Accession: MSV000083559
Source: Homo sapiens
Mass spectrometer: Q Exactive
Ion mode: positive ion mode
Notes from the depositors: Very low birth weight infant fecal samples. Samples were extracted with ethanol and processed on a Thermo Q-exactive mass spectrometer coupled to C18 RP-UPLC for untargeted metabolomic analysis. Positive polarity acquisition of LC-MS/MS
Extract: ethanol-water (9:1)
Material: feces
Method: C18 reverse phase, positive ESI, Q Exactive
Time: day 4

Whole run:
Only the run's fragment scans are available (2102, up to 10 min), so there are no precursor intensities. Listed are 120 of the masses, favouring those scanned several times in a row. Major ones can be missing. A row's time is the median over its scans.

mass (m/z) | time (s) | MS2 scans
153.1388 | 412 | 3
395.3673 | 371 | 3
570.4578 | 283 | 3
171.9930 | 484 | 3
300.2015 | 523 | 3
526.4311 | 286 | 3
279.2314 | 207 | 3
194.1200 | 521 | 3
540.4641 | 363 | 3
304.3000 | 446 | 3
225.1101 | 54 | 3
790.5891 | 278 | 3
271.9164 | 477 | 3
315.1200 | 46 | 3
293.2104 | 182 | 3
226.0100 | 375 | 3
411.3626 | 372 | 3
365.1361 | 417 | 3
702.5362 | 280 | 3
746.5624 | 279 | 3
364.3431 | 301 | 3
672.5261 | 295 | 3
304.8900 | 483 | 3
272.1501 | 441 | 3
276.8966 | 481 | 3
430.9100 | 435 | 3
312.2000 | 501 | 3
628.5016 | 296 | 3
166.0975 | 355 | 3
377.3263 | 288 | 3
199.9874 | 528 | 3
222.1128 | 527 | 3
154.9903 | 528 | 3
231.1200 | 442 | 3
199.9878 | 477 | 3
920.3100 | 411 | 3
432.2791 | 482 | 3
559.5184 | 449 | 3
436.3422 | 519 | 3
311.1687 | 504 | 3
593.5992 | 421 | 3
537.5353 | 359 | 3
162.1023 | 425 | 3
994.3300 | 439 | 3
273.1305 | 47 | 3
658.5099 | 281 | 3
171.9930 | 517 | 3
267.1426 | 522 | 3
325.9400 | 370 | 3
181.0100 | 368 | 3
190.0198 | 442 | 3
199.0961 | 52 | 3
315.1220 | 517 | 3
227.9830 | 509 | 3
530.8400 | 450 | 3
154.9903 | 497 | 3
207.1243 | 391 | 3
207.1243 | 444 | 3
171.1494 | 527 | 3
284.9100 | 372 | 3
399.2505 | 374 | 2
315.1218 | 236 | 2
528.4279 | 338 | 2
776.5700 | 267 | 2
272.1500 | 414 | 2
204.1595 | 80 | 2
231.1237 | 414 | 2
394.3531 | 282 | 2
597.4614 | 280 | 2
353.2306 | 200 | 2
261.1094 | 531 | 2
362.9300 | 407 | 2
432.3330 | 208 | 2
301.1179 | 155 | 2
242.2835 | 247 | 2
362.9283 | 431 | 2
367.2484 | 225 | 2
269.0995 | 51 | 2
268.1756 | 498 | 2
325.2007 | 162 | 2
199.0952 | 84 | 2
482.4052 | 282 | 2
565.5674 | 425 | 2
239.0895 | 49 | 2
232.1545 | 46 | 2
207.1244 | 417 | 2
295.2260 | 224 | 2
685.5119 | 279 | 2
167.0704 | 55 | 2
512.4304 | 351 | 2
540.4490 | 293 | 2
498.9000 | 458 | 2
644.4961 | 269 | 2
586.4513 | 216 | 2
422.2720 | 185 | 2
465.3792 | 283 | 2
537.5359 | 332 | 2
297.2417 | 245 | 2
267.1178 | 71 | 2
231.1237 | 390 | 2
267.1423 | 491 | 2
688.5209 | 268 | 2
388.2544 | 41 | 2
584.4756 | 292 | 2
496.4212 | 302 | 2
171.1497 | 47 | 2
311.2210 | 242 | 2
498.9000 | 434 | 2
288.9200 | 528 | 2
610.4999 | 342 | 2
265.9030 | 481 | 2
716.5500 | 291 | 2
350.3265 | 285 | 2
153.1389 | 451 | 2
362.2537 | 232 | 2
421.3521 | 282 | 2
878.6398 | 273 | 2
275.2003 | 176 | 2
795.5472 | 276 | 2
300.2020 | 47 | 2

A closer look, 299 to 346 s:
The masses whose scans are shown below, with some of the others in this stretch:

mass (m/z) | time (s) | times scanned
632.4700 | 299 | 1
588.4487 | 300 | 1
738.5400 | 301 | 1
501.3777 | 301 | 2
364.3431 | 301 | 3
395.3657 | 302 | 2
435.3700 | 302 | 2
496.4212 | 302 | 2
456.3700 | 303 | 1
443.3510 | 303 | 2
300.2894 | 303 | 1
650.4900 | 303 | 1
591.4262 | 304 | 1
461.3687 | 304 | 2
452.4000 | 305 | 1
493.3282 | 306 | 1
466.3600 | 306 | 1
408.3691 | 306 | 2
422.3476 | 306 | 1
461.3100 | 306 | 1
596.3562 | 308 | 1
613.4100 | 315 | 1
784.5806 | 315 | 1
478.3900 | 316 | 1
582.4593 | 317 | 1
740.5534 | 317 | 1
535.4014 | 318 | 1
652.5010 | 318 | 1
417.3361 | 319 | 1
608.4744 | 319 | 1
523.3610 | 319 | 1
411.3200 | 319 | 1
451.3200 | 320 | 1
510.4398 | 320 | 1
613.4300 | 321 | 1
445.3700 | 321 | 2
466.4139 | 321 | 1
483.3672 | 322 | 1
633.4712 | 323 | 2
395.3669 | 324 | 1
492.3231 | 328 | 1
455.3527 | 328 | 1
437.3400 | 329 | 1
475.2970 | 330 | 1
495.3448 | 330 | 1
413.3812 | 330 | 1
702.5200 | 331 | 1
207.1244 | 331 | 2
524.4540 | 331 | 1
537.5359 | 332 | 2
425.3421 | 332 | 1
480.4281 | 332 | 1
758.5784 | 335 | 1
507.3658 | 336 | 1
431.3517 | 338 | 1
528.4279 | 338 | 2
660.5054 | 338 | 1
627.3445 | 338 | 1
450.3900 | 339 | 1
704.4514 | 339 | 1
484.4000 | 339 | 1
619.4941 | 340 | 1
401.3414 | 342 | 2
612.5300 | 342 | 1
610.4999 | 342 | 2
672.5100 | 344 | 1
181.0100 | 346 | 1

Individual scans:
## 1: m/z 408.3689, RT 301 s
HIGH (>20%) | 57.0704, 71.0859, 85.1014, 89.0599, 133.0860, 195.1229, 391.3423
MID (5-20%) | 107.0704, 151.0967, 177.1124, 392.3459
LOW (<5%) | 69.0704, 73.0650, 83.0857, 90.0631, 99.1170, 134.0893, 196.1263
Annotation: Tentatively 2-[2-[2-(2-tetradecoxyethoxy)ethoxy]ethoxy]ethanol, CCCCCCCCCCCCCCOCCOCCOCCOCCO or a related isomer (C22H46O5, [M+NH4]+). (p = 0.69). Likely class: Organooxygen compounds.
Annotated peaks:
  57.0704 = C4H9+
  71.0859 = C5H11+
  85.1014 = C6H13+
  107.0704 = C4H11O3+
  151.0967 = C6H15O4+
  195.1229 = C8H19O5+
  391.3423 = C22H47O5+ loss of NH3

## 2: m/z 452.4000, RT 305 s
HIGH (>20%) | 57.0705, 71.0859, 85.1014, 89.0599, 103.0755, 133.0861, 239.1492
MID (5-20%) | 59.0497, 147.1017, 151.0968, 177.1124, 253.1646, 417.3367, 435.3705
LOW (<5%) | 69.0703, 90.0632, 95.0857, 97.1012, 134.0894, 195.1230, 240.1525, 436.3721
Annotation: Fragments with one fitting formula: 89.0599 C4H9O2+, 85.1014 C6H13+, 71.0859 C5H11+, 59.0497 C3H7O+, 57.0705 C4H9+. Possible markers: 89.0599 (polyethylene glycol unit). No confident formula. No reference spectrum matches.

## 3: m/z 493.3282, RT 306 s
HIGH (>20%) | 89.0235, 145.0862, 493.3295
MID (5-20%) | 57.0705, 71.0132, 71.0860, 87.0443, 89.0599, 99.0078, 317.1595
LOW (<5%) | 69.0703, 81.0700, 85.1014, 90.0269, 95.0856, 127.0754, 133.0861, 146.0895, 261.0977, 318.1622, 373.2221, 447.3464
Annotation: Best ion formula, uncertain: C30H46NaO4+. A better scan would help confirm this. (p = 0.81).
Candidates for C30H46O4 [M+Na]+, with the chance of each:
  enoxolone, CC1(C(=O)O)CCC2(C)CCC3(C)C(=CC(=O)C4C5(C)CCC(O)C(C)(C)C5CCC43C)C2C1, p=15%
  other, p=85%
Annotated peaks:
  57.0705 = C4H9+
  71.0132 = C3H3O2+
  71.0860 = C5H11+
  87.0443 = C4H7O2+
  89.0235 = C3H5O3+
  99.0078 = C4H3O3+
  145.0862 = C7H13O3+
  493.3295 = C30H46NaO4+ (precursor)

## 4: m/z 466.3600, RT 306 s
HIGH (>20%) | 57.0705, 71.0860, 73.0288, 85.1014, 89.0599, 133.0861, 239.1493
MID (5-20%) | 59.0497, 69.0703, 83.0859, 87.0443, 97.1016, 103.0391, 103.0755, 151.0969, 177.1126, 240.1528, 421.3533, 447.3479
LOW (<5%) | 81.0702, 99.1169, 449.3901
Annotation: Fragments with one fitting formula: 103.0391 C4H7O3+, 97.1016 C7H13+, 89.0599 C4H9O2+, 87.0443 C4H7O2+, 85.1014 C6H13+, 83.0859 C6H11+, 73.0288 C3H5O2+, 71.0860 C5H11+, 69.0703 C5H9+, 59.0497 C3H7O+, 57.0705 C4H9+. Possible markers: 89.0599 (polyethylene glycol unit). No confident formula. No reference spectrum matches.

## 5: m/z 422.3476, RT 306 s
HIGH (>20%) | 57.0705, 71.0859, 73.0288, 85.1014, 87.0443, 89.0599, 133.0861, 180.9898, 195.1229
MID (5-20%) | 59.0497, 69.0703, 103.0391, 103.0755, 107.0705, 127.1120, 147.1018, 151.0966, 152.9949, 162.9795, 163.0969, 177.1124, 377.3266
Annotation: Likely formula C22H44O6 ([M+NH4]+, ion C22H48NO6+). A better scan would help confirm this. (p = 0.84).
Annotated peaks:
  57.0705 = C4H9+
  59.0497 = C3H7O+
  69.0703 = C5H9+
  71.0859 = C5H11+
  73.0288 = C3H5O2+
  85.1014 = C6H13+
  87.0443 = C4H7O2+
  103.0391 = C4H7O3+
  103.0755 = C5H11O2+
  107.0705 = C4H11O3+
  127.1120 = C8H15O+
  147.1018 = C7H15O3+
  151.0966 = C6H15O4+
  163.0969 = C7H15O4+
  195.1229 = C8H19O5+
  377.3266 = C21H45O5+ loss of CH3NO

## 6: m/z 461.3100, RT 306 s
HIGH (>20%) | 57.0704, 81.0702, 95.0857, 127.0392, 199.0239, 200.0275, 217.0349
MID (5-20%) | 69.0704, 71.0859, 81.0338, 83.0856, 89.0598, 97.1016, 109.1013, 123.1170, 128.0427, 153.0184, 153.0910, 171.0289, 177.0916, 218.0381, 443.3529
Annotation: Fragments with one fitting formula: 123.1170 C9H15+, 109.1013 C8H13+, 97.1016 C7H13+, 95.0857 C7H11+, 89.0598 C4H9O2+, 83.0856 C6H11+, 81.0702 C6H9+, 71.0859 C5H11+, 69.0704 C5H9+, 57.0704 C4H9+. No confident formula. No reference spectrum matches.

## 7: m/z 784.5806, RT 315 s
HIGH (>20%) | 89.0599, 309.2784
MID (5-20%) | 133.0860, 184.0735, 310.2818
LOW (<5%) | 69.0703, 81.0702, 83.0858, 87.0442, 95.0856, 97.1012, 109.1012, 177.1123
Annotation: Likely formula C40H78O13 ([M+NH4]+, ion C40H82NO13+). (p = 0.98).
Candidates for C40H78O13 [M+NH4]+, with the chance of each:
  CCCCCCCCC=CCCCCCCCC(=O)OCCOCCOCCOCCOCCOCCOCCOCCOCCOCCOCCO (in silico), p=20%
  other, p=80%
Annotated peaks:
  89.0599 = C4H9O2+
  133.0860 = C6H13O3+
  177.1123 = C8H17O4+
  309.2784 = C20H37O2+

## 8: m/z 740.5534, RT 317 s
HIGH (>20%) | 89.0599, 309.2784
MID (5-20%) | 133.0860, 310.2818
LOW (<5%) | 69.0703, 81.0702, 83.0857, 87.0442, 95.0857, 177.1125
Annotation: Likely formula C38H74O12 ([M+NH4]+, ion C38H78NO12+). (p = 1.00). Likely class: Fatty Acyls.
Candidates for C38H74O12 [M+NH4]+, with the chance of each:
  CCCCCCCCC=CCCCCCCCC(=O)OCCOCCOCCOCCOCCOCCOCCOCCOCCOCCO (in silico), p=22%
  other, p=78%
Annotated peaks:
  89.0599 = C4H9O2+
  133.0860 = C6H13O3+
  309.2784 = C20H37O2+

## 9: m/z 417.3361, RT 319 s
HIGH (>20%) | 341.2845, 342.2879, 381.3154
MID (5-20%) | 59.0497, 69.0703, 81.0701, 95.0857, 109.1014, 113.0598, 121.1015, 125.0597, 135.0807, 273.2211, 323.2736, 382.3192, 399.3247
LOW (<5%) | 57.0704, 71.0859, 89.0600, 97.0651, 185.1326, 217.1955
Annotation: Composition C27H45O3+; not identified further. (p = 0.92).
Annotated peaks:
  57.0704 = C4H9+
  59.0497 = C3H7O+
  69.0703 = C5H9+
  71.0859 = C5H11+
  81.0701 = C6H9+
  95.0857 = C7H11+
  97.0651 = C6H9O+
  109.1014 = C8H13+
  113.0598 = C6H9O2+
  121.1015 = C9H13+
  125.0597 = C7H9O2+
  135.0807 = C9H11O+
  185.1326 = C14H17+
  217.1955 = C16H25+
  273.2211 = C19H29O+
  323.2736 = C24H35+
  341.2845 = C24H37O+ loss of C3H8O2
  381.3154 = C27H41O+ loss of 2 H2O
  399.3247 = C27H43O2+ loss of H2O

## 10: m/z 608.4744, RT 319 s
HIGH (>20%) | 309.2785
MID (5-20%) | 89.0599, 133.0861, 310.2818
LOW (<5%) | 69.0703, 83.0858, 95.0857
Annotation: Likely formula C32H62O9 ([M+NH4]+, ion C32H66NO9+). (p = 1.00). Likely class: Fatty Acyls.
Candidates for C32H62O9 [M+NH4]+, with the chance of each:
  CCCCCCCCC=CCCCCCCCC(=O)OCCOCCOCCOCCOCCOCCOCCO (in silico), p=17%
  other, p=83%
Annotated peaks:
  309.2785 = C20H37O2+

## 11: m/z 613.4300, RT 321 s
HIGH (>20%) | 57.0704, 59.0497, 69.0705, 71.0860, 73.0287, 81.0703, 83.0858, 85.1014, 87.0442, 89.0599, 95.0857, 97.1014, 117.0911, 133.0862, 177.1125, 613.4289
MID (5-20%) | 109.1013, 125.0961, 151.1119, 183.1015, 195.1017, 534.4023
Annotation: Appears at about the same time as scan 10, and the two masses fit one molecule, C32H62O9, as [M+NH4]+ there and [M+Na]+ here. So this ion is probably C32H62NaO9+.
Annotated peaks:
  57.0704 = C4H9+
  59.0497 = C3H7O+
  69.0705 = C5H9+
  71.0860 = C5H11+
  73.0287 = C3H5O2+
  81.0703 = C6H9+
  83.0858 = C6H11+
  85.1014 = C6H13+
  87.0442 = C4H7O2+
  95.0857 = C7H11+
  97.1014 = C7H13+
  109.1013 = C8H13+
  117.0911 = C6H13O2+
  125.0961 = C8H13O+
  151.1119 = C10H15O+
  183.1015 = C10H15O3+
  195.1017 = C11H15O3+
  613.4289 = C32H62NaO9+ (precursor)

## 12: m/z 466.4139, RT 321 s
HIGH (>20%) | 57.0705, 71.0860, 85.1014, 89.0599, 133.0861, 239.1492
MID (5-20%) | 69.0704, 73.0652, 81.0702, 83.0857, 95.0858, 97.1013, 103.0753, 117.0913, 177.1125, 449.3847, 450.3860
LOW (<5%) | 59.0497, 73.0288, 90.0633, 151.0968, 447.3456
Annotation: Likely formula C25H52O6 ([M+NH4]+, ion C25H56NO6+). (p = 0.90).
Candidates for C25H52O6 [M+NH4]+, with the chance of each:
  CCCCCCCCCCCCCCCOCCOCCOCCOCCOCCO, p=43%
  other, p=57%
Annotated peaks:
  57.0705 = C4H9+
  59.0497 = C3H7O+
  69.0704 = C5H9+
  71.0860 = C5H11+
  73.0288 = C3H5O2+
  73.0652 = C4H9O+
  81.0702 = C6H9+
  83.0857 = C6H11+
  85.1014 = C6H13+
  95.0858 = C7H11+
  97.1013 = C7H13+
  103.0753 = C5H11O2+
  117.0913 = C6H13O2+
  239.1492 = C10H23O6+
  449.3847 = C25H53O6+ loss of NH3

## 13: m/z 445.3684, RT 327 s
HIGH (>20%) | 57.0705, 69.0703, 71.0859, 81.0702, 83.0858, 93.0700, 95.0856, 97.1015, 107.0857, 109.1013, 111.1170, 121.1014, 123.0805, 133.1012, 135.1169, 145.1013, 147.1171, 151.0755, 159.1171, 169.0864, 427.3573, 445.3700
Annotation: Best ion formula, uncertain: C29H49O3+. (p = 0.81).
Annotated peaks:
  57.0705 = C4H9+
  69.0703 = C5H9+
  71.0859 = C5H11+
  81.0702 = C6H9+
  83.0858 = C6H11+
  93.0700 = C7H9+
  95.0856 = C7H11+
  97.1015 = C7H13+
  107.0857 = C8H11+
  109.1013 = C8H13+
  111.1170 = C8H15+
  121.1014 = C9H13+
  123.0805 = C8H11O+
  133.1012 = C10H13+
  135.1169 = C10H15+
  145.1013 = C11H13+
  147.1171 = C11H15+
  151.0755 = C9H11O2+
  159.1171 = C12H15+
  169.0864 = C9H13O3+
  427.3573 = C29H47O2+ loss of H2O
  445.3700 = C29H49O3+ (precursor)

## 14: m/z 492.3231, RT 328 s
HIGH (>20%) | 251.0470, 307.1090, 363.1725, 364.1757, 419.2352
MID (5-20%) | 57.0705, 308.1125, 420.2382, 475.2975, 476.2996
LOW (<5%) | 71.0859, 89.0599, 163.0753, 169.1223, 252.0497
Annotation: [M+NH4]+ of C28H43O4P; best candidate, uncertain: bis(2,4-ditert-butylphenyl) hydrogen phosphate, CC(C)(C)c1ccc(OP(=O)(O)Oc2ccc(C(C)(C)C)cc2C(C)(C)C)c(C(C)(C)C)c1. (p = 0.64). Likely class: Organic phosphoric acids and derivatives.
Candidates for C28H43O4P [M+NH4]+, with the chance of each:
  bis(2,4-ditert-butylphenyl) hydrogen phosphate, CC(C)(C)c1ccc(OP(=O)(O)Oc2ccc(C(C)(C)C)cc2C(C)(C)C)c(C(C)(C)C)c1, p=64%
  bis(2,6-ditert-butylphenyl) hydrogen phosphate, CC(C)(C)c1cccc(C(C)(C)C)c1OP(=O)(O)Oc1c(C(C)(C)C)cccc1C(C)(C)C, p=4%
  bis(3,5-ditert-butylphenyl) hydrogen phosphate, CC(C)(C)c1cc(OP(=O)(O)Oc2cc(C(C)(C)C)cc(C(C)(C)C)c2)cc(C(C)(C)C)c1, p=3%
  other, p=29%
Annotated peaks:
  57.0705 = C4H9+
  251.0470 = C12H12O4P+
  307.1090 = C16H20O4P+
  363.1725 = C20H28O4P+
  419.2352 = C24H36O4P+ loss of C4H11N
  475.2975 = C28H44O4P+ loss of NH3

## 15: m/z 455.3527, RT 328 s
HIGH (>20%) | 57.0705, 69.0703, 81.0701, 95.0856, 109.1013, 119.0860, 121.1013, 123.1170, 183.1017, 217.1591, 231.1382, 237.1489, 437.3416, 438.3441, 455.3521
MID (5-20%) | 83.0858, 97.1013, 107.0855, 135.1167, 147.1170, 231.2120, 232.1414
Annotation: Likely formula C30H46O3 ([M+H]+, ion C30H47O3+). (p = 0.96). Likely class: Prenol lipids.
Annotated peaks:
  57.0705 = C4H9+
  69.0703 = C5H9+
  81.0701 = C6H9+
  83.0858 = C6H11+
  95.0856 = C7H11+
  97.1013 = C7H13+
  107.0855 = C8H11+
  109.1013 = C8H13+
  119.0860 = C9H11+
  121.1013 = C9H13+
  123.1170 = C9H15+
  135.1167 = C10H15+
  147.1170 = C11H15+
  183.1017 = C10H15O3+
  217.1591 = C15H21O+
  231.1382 = C15H19O2+
  231.2120 = C17H27+
  237.1489 = C14H21O3+
  437.3416 = C30H45O2+ loss of H2O
  455.3521 = C30H47O3+ (precursor)

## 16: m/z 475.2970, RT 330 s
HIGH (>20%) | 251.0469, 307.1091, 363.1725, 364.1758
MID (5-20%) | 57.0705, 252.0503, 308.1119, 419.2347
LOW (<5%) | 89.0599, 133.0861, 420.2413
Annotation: Comes out with scan 14, and the two masses fit one molecule, C28H43O4P, as [M+NH4]+ there and [M+H]+ here. That would make the ion C28H44O4P+.
Annotated peaks:
  57.0705 = C4H9+
  251.0469 = C12H12O4P+
  307.1091 = C16H20O4P+
  363.1725 = C20H28O4P+
  419.2347 = C24H36O4P+ loss of C4H8

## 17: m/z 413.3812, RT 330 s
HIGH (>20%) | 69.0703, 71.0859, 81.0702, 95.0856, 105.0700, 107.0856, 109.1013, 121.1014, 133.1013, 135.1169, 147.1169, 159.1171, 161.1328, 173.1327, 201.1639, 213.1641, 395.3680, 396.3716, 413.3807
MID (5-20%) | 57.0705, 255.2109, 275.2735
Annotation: Composition C29H49O+; not identified further. (p = 0.99). Likely class: Steroids and steroid derivatives.
Candidates for C29H52O3 [M+H-2H2O]+, with the chance of each:
  CCC(CCC(C)C1CCC2C3CC(O)C4(O)CC(O)CCC4(C)C3CCC12C)C(C)C, p=6%
  CCC(CCC(C)C1CCC2C3C(O)CC4(O)CC(O)CCC4(C)C3CCC12C)C(C)C, p=4%
  other, p=90%
Annotated peaks:
  57.0705 = C4H9+
  69.0703 = C5H9+
  71.0859 = C5H11+
  81.0702 = C6H9+
  95.0856 = C7H11+
  105.0700 = C8H9+
  107.0856 = C8H11+
  109.1013 = C8H13+
  121.1014 = C9H13+
  133.1013 = C10H13+
  135.1169 = C10H15+
  147.1169 = C11H15+
  159.1171 = C12H15+
  161.1328 = C12H17+
  173.1327 = C13H17+
  201.1639 = C15H21+
  213.1641 = C16H21+
  255.2109 = C19H27+
  275.2735 = C20H35+
  395.3680 = C29H47+ loss of H2O
  413.3807 = C29H49O+ (precursor)

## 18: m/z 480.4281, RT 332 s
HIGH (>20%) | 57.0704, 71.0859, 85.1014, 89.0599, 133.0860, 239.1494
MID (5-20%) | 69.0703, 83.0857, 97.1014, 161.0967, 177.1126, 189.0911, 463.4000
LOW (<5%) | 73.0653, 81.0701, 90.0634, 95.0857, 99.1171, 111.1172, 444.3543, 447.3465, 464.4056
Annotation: Likely formula C26H54O6 ([M+NH4]+, ion C26H58NO6+). (p = 0.99). Likely class: Organooxygen compounds.
Candidates for C26H54O6 [M+NH4]+, with the chance of each:
  2-[2-[2-[2-(2-hexadecoxyethoxy)ethoxy]ethoxy]ethoxy]ethanol, CCCCCCCCCCCCCCCCOCCOCCOCCOCCOCCO, p=48%
  other, p=52%
Annotated peaks:
  57.0704 = C4H9+
  69.0703 = C5H9+
  71.0859 = C5H11+
  73.0653 = C4H9O+
  81.0701 = C6H9+
  83.0857 = C6H11+
  85.1014 = C6H13+
  97.1014 = C7H13+
  161.0967 = C11H13O+
  239.1494 = C10H23O6+
  463.4000 = C26H55O6+ loss of NH3

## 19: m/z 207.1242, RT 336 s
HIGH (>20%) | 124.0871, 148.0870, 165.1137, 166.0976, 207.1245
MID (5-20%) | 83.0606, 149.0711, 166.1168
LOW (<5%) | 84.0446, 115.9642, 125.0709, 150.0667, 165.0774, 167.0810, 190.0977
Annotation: Composition C10H15N4O+; not identified further. (p = 1.00).
Annotated peaks:
  83.0606 = C4H7N2+
  124.0871 = C6H10N3+ loss of C4H5NO
  148.0870 = C8H10N3+ loss of C2H5NO
  149.0711 = C8H9N2O+ loss of C2H6N2
  150.0667 = C7H8N3O+ loss of C3H7N
  165.0774 = C7H9N4O+ loss of C3H6
  165.1137 = C8H13N4+ loss of C2H2O
  166.0976 = C8H12N3O+ loss of C2H3N
  207.1245 = C10H15N4O+ (precursor)

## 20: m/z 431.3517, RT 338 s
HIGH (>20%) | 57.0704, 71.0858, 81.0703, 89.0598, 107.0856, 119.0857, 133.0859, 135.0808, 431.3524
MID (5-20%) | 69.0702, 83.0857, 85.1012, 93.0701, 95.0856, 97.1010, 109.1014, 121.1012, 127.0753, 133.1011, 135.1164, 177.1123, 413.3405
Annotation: Likely formula C28H46O3 ([M+H]+, ion C28H47O3+). (p = 0.78).
Annotated peaks:
  57.0704 = C4H9+
  69.0702 = C5H9+
  71.0858 = C5H11+
  81.0703 = C6H9+
  83.0857 = C6H11+
  85.1012 = C6H13+
  93.0701 = C7H9+
  95.0856 = C7H11+
  97.1010 = C7H13+
  107.0856 = C8H11+
  109.1014 = C8H13+
  119.0857 = C9H11+
  121.1012 = C9H13+
  127.0753 = C7H11O2+
  133.1011 = C10H13+
  135.0808 = C9H11O+
  135.1164 = C10H15+
  413.3405 = C28H45O2+ loss of H2O
  431.3524 = C28H47O3+ (precursor)

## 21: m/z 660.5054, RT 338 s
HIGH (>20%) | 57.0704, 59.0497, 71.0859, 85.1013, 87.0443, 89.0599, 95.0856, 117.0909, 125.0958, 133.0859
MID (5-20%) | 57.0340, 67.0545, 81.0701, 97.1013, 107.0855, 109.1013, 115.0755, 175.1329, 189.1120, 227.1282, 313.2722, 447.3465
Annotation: Best ion formula, uncertain: C36H70NO9+.
Annotated peaks:
  57.0340 = C3H5O+
  57.0704 = C4H9+
  59.0497 = C3H7O+
  67.0545 = C5H7+
  71.0859 = C5H11+
  81.0701 = C6H9+
  85.1013 = C6H13+
  87.0443 = C4H7O2+
  95.0856 = C7H11+
  97.1013 = C7H13+
  107.0855 = C8H11+
  109.1013 = C8H13+
  115.0755 = C6H11O2+
  117.0909 = C6H13O2+
  125.0958 = C8H13O+
  175.1329 = C9H19O3+
  189.1120 = C9H17O4+
  227.1282 = C12H19O4+
  313.2722 = C19H37O3+

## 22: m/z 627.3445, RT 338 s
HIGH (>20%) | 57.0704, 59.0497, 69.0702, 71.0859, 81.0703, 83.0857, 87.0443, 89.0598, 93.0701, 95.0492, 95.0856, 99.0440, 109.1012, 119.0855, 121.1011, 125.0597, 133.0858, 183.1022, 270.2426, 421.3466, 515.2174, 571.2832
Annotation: Likely formula C36H51O7P ([M+H]+, ion C36H52O7P+). A better scan would help confirm this. (p = 0.72).
Annotated peaks:
  57.0704 = C4H9+
  59.0497 = C3H7O+
  69.0702 = C5H9+
  71.0859 = C5H11+
  81.0703 = C6H9+
  83.0857 = C6H11+
  87.0443 = C4H7O2+
  93.0701 = C7H9+
  95.0492 = C6H7O+
  95.0856 = C7H11+
  99.0440 = C5H7O2+
  109.1012 = C8H13+
  119.0855 = C9H11+
  121.1011 = C9H13+
  125.0597 = C7H9O2+
  183.1022 = C10H15O3+
  515.2174 = C28H36O7P+
  571.2832 = C32H44O7P+ loss of C4H8

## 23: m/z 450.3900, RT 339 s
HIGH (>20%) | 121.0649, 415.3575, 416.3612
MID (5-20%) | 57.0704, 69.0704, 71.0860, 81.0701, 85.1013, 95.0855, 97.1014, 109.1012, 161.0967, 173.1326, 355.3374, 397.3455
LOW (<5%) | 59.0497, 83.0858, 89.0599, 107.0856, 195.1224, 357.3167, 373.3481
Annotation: Fragments with one fitting formula: 173.1326 C13H17+, 109.1012 C8H13+, 97.1014 C7H13+, 95.0855 C7H11+, 85.1013 C6H13+, 81.0701 C6H9+, 71.0860 C5H11+, 69.0704 C5H9+, 57.0704 C4H9+. No confident formula. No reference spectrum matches.

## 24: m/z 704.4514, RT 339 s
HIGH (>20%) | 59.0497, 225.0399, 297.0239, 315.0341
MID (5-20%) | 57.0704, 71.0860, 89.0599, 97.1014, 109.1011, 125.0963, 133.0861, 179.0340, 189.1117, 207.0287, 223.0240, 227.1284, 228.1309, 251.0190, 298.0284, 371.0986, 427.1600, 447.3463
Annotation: Fragments with one fitting formula: 109.1011 C8H13+, 97.1014 C7H13+, 89.0599 C4H9O2+, 71.0860 C5H11+, 59.0497 C3H7O+, 57.0704 C4H9+. Formula candidates: C36H67NO10P+ 0.24. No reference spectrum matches.

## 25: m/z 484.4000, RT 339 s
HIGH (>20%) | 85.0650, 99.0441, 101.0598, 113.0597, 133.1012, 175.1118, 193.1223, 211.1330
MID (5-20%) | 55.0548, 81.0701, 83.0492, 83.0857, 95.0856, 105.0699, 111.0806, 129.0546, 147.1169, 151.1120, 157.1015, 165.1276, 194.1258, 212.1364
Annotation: Likely formula C28H50O5 ([M+NH4]+, ion C28H54NO5+). (p = 0.96).
Annotated peaks:
  55.0548 = C4H7+
  81.0701 = C6H9+
  83.0492 = C5H7O+
  83.0857 = C6H11+
  85.0650 = C5H9O+
  95.0856 = C7H11+
  99.0441 = C5H7O2+
  101.0598 = C5H9O2+
  105.0699 = C8H9+
  111.0806 = C7H11O+
  113.0597 = C6H9O2+
  129.0546 = C6H9O3+
  133.1012 = C10H13+
  147.1169 = C11H15+
  151.1120 = C10H15O+
  157.1015 = C12H13+
  165.1276 = C11H17O+
  175.1118 = C12H15O+
  193.1223 = C12H17O2+
  211.1330 = C12H19O3+

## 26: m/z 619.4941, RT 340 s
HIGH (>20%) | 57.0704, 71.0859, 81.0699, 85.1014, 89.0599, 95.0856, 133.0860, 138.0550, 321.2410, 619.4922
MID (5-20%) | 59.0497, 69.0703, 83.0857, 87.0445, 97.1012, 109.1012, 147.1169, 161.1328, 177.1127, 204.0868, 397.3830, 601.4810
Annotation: Composition C36H68NaO6+; not identified further. (p = 0.93).
Annotated peaks:
  57.0704 = C4H9+
  59.0497 = C3H7O+
  69.0703 = C5H9+
  71.0859 = C5H11+
  81.0699 = C6H9+
  83.0857 = C6H11+
  85.1014 = C6H13+
  87.0445 = C4H7O2+
  95.0856 = C7H11+
  97.1012 = C7H13+
  109.1012 = C8H13+
  147.1169 = C11H15+
  161.1328 = C12H17+
  601.4810 = C36H66NaO5+ loss of H2O
  619.4922 = C36H68NaO6+ (precursor)

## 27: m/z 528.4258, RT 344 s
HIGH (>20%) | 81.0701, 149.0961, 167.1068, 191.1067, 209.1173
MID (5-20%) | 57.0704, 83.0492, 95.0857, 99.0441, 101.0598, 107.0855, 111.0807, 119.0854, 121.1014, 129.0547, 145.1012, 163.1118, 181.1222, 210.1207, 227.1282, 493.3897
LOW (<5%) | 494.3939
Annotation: Likely formula C30H54O6 ([M+NH4]+, ion C30H58NO6+). (p = 0.96).
Annotated peaks:
  57.0704 = C4H9+
  81.0701 = C6H9+
  83.0492 = C5H7O+
  95.0857 = C7H11+
  99.0441 = C5H7O2+
  101.0598 = C5H9O2+
  107.0855 = C8H11+
  111.0807 = C7H11O+
  119.0854 = C9H11+
  121.1014 = C9H13+
  129.0547 = C6H9O3+
  145.1012 = C11H13+
  149.0961 = C10H13O+
  163.1118 = C11H15O+
  167.1068 = C10H15O2+
  181.1222 = C11H17O2+
  191.1067 = C12H15O2+
  209.1173 = C12H17O3+
  227.1282 = C12H19O4+
  493.3897 = C30H53O5+ loss of H2O + NH3

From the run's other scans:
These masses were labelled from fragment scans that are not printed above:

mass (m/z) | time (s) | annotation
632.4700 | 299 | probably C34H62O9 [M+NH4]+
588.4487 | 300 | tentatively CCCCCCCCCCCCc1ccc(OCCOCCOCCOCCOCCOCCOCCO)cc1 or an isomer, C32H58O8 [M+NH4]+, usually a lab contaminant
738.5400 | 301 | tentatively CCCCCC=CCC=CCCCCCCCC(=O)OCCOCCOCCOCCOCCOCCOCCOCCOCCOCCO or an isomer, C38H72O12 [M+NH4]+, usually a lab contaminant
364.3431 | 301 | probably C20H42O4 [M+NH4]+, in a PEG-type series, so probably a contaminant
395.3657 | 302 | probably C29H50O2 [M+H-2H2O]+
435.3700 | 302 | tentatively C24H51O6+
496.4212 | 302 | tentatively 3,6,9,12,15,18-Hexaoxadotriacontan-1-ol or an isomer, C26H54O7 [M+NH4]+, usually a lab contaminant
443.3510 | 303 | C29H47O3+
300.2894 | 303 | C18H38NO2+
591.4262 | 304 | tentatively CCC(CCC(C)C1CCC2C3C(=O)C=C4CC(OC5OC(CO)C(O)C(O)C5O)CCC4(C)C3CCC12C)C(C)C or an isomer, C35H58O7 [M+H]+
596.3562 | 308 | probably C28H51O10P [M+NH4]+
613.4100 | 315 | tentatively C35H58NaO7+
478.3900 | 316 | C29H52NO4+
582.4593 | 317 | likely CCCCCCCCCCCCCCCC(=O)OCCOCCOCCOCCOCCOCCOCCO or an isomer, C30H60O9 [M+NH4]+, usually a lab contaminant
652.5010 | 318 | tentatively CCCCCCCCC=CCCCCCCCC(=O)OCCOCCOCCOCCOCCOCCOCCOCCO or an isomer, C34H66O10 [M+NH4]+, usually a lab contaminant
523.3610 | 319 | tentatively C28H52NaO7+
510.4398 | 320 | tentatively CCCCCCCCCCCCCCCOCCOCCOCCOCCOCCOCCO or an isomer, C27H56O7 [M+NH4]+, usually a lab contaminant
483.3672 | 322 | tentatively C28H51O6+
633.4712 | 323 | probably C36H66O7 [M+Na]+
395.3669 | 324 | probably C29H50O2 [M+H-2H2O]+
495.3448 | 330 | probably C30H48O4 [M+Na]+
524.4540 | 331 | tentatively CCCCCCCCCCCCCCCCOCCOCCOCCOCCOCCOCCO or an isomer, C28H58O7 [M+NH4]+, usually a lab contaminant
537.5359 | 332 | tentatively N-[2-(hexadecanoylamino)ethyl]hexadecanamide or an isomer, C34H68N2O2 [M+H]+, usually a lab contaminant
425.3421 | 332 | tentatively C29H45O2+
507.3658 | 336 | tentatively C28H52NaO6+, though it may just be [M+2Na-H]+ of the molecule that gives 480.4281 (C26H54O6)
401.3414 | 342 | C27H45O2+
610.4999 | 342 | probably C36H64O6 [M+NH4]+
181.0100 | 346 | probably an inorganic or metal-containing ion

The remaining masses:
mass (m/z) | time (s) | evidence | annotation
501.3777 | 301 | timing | probably [M+Na]+ of the molecule that gives 496.4212 (tentatively 3,6,9,12,15,18-Hexaoxadotriacontan-1-ol or an isomer), usually a lab contaminant
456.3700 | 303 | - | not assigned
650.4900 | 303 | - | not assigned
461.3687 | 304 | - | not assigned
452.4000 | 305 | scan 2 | not assigned
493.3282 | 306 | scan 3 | tentatively C30H46NaO4+
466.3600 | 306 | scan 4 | not assigned
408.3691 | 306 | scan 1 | tentatively 2-[2-[2-(2-tetradecoxyethoxy)ethoxy]ethoxy]ethanol or an isomer, C22H46O5 [M+NH4]+, usually a lab contaminant
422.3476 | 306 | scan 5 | probably C22H44O6 [M+NH4]+
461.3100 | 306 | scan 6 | not assigned
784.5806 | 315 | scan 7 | probably C40H78O13 [M+NH4]+, in a PEG-type series, so probably a contaminant
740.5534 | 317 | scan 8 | probably C38H74O12 [M+NH4]+, in a PEG-type series, so probably a contaminant
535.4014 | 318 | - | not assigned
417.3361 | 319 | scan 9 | C27H45O3+
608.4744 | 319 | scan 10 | probably C32H62O9 [M+NH4]+, in a PEG-type series, so probably a contaminant
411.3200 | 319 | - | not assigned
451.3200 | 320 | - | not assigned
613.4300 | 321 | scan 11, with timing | probably [M+Na]+ of the molecule that gives 608.4744 (C32H62O9), in a PEG-type series, so probably a contaminant
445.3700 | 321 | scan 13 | tentatively C29H49O3+
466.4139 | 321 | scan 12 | probably C25H52O6 [M+NH4]+
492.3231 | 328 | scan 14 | tentatively bis(2,4-ditert-butylphenyl) hydrogen phosphate, C28H43O4P [M+NH4]+, usually a lab contaminant
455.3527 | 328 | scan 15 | probably C30H46O3 [M+H]+
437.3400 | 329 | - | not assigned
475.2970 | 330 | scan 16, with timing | probably [M+H]+ of the molecule that gives 492.3231 (C28H43O4P), usually a lab contaminant
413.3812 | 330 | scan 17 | C29H49O+
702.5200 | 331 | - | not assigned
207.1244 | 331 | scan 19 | C10H15N4O+
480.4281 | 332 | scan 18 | probably C26H54O6 [M+NH4]+
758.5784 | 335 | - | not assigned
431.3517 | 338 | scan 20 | probably C28H46O3 [M+H]+
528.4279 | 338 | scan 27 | probably C30H54O6 [M+NH4]+
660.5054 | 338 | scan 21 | tentatively C36H70NO9+
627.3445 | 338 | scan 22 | probably C36H51O7P [M+H]+
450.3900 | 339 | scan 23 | not assigned
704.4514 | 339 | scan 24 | not assigned
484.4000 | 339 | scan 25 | probably C28H50O5 [M+NH4]+
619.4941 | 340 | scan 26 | C36H68NaO6+
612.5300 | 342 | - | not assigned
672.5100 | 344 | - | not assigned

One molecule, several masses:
- At 302 s, 2 masses probably come from one molecule, tentatively 3,6,9,12,15,18-Hexaoxadotriacontan-1-ol or an isomer (C26H54O7), usually a lab contaminant: 496.4212 [M+NH4]+ and 501.3777 [M+Na]+.
- At 319 s, 2 masses probably come from one molecule, C32H62O9, in a PEG-type series, so probably a contaminant: 608.4744 [M+NH4]+ and 613.4300 [M+Na]+.
- At 328 s, 2 masses probably come from one molecule, tentatively bis(2,4-ditert-butylphenyl) hydrogen phosphate (C28H43O4P), usually a lab contaminant: 492.3231 [M+NH4]+ and 475.2970 [M+H]+.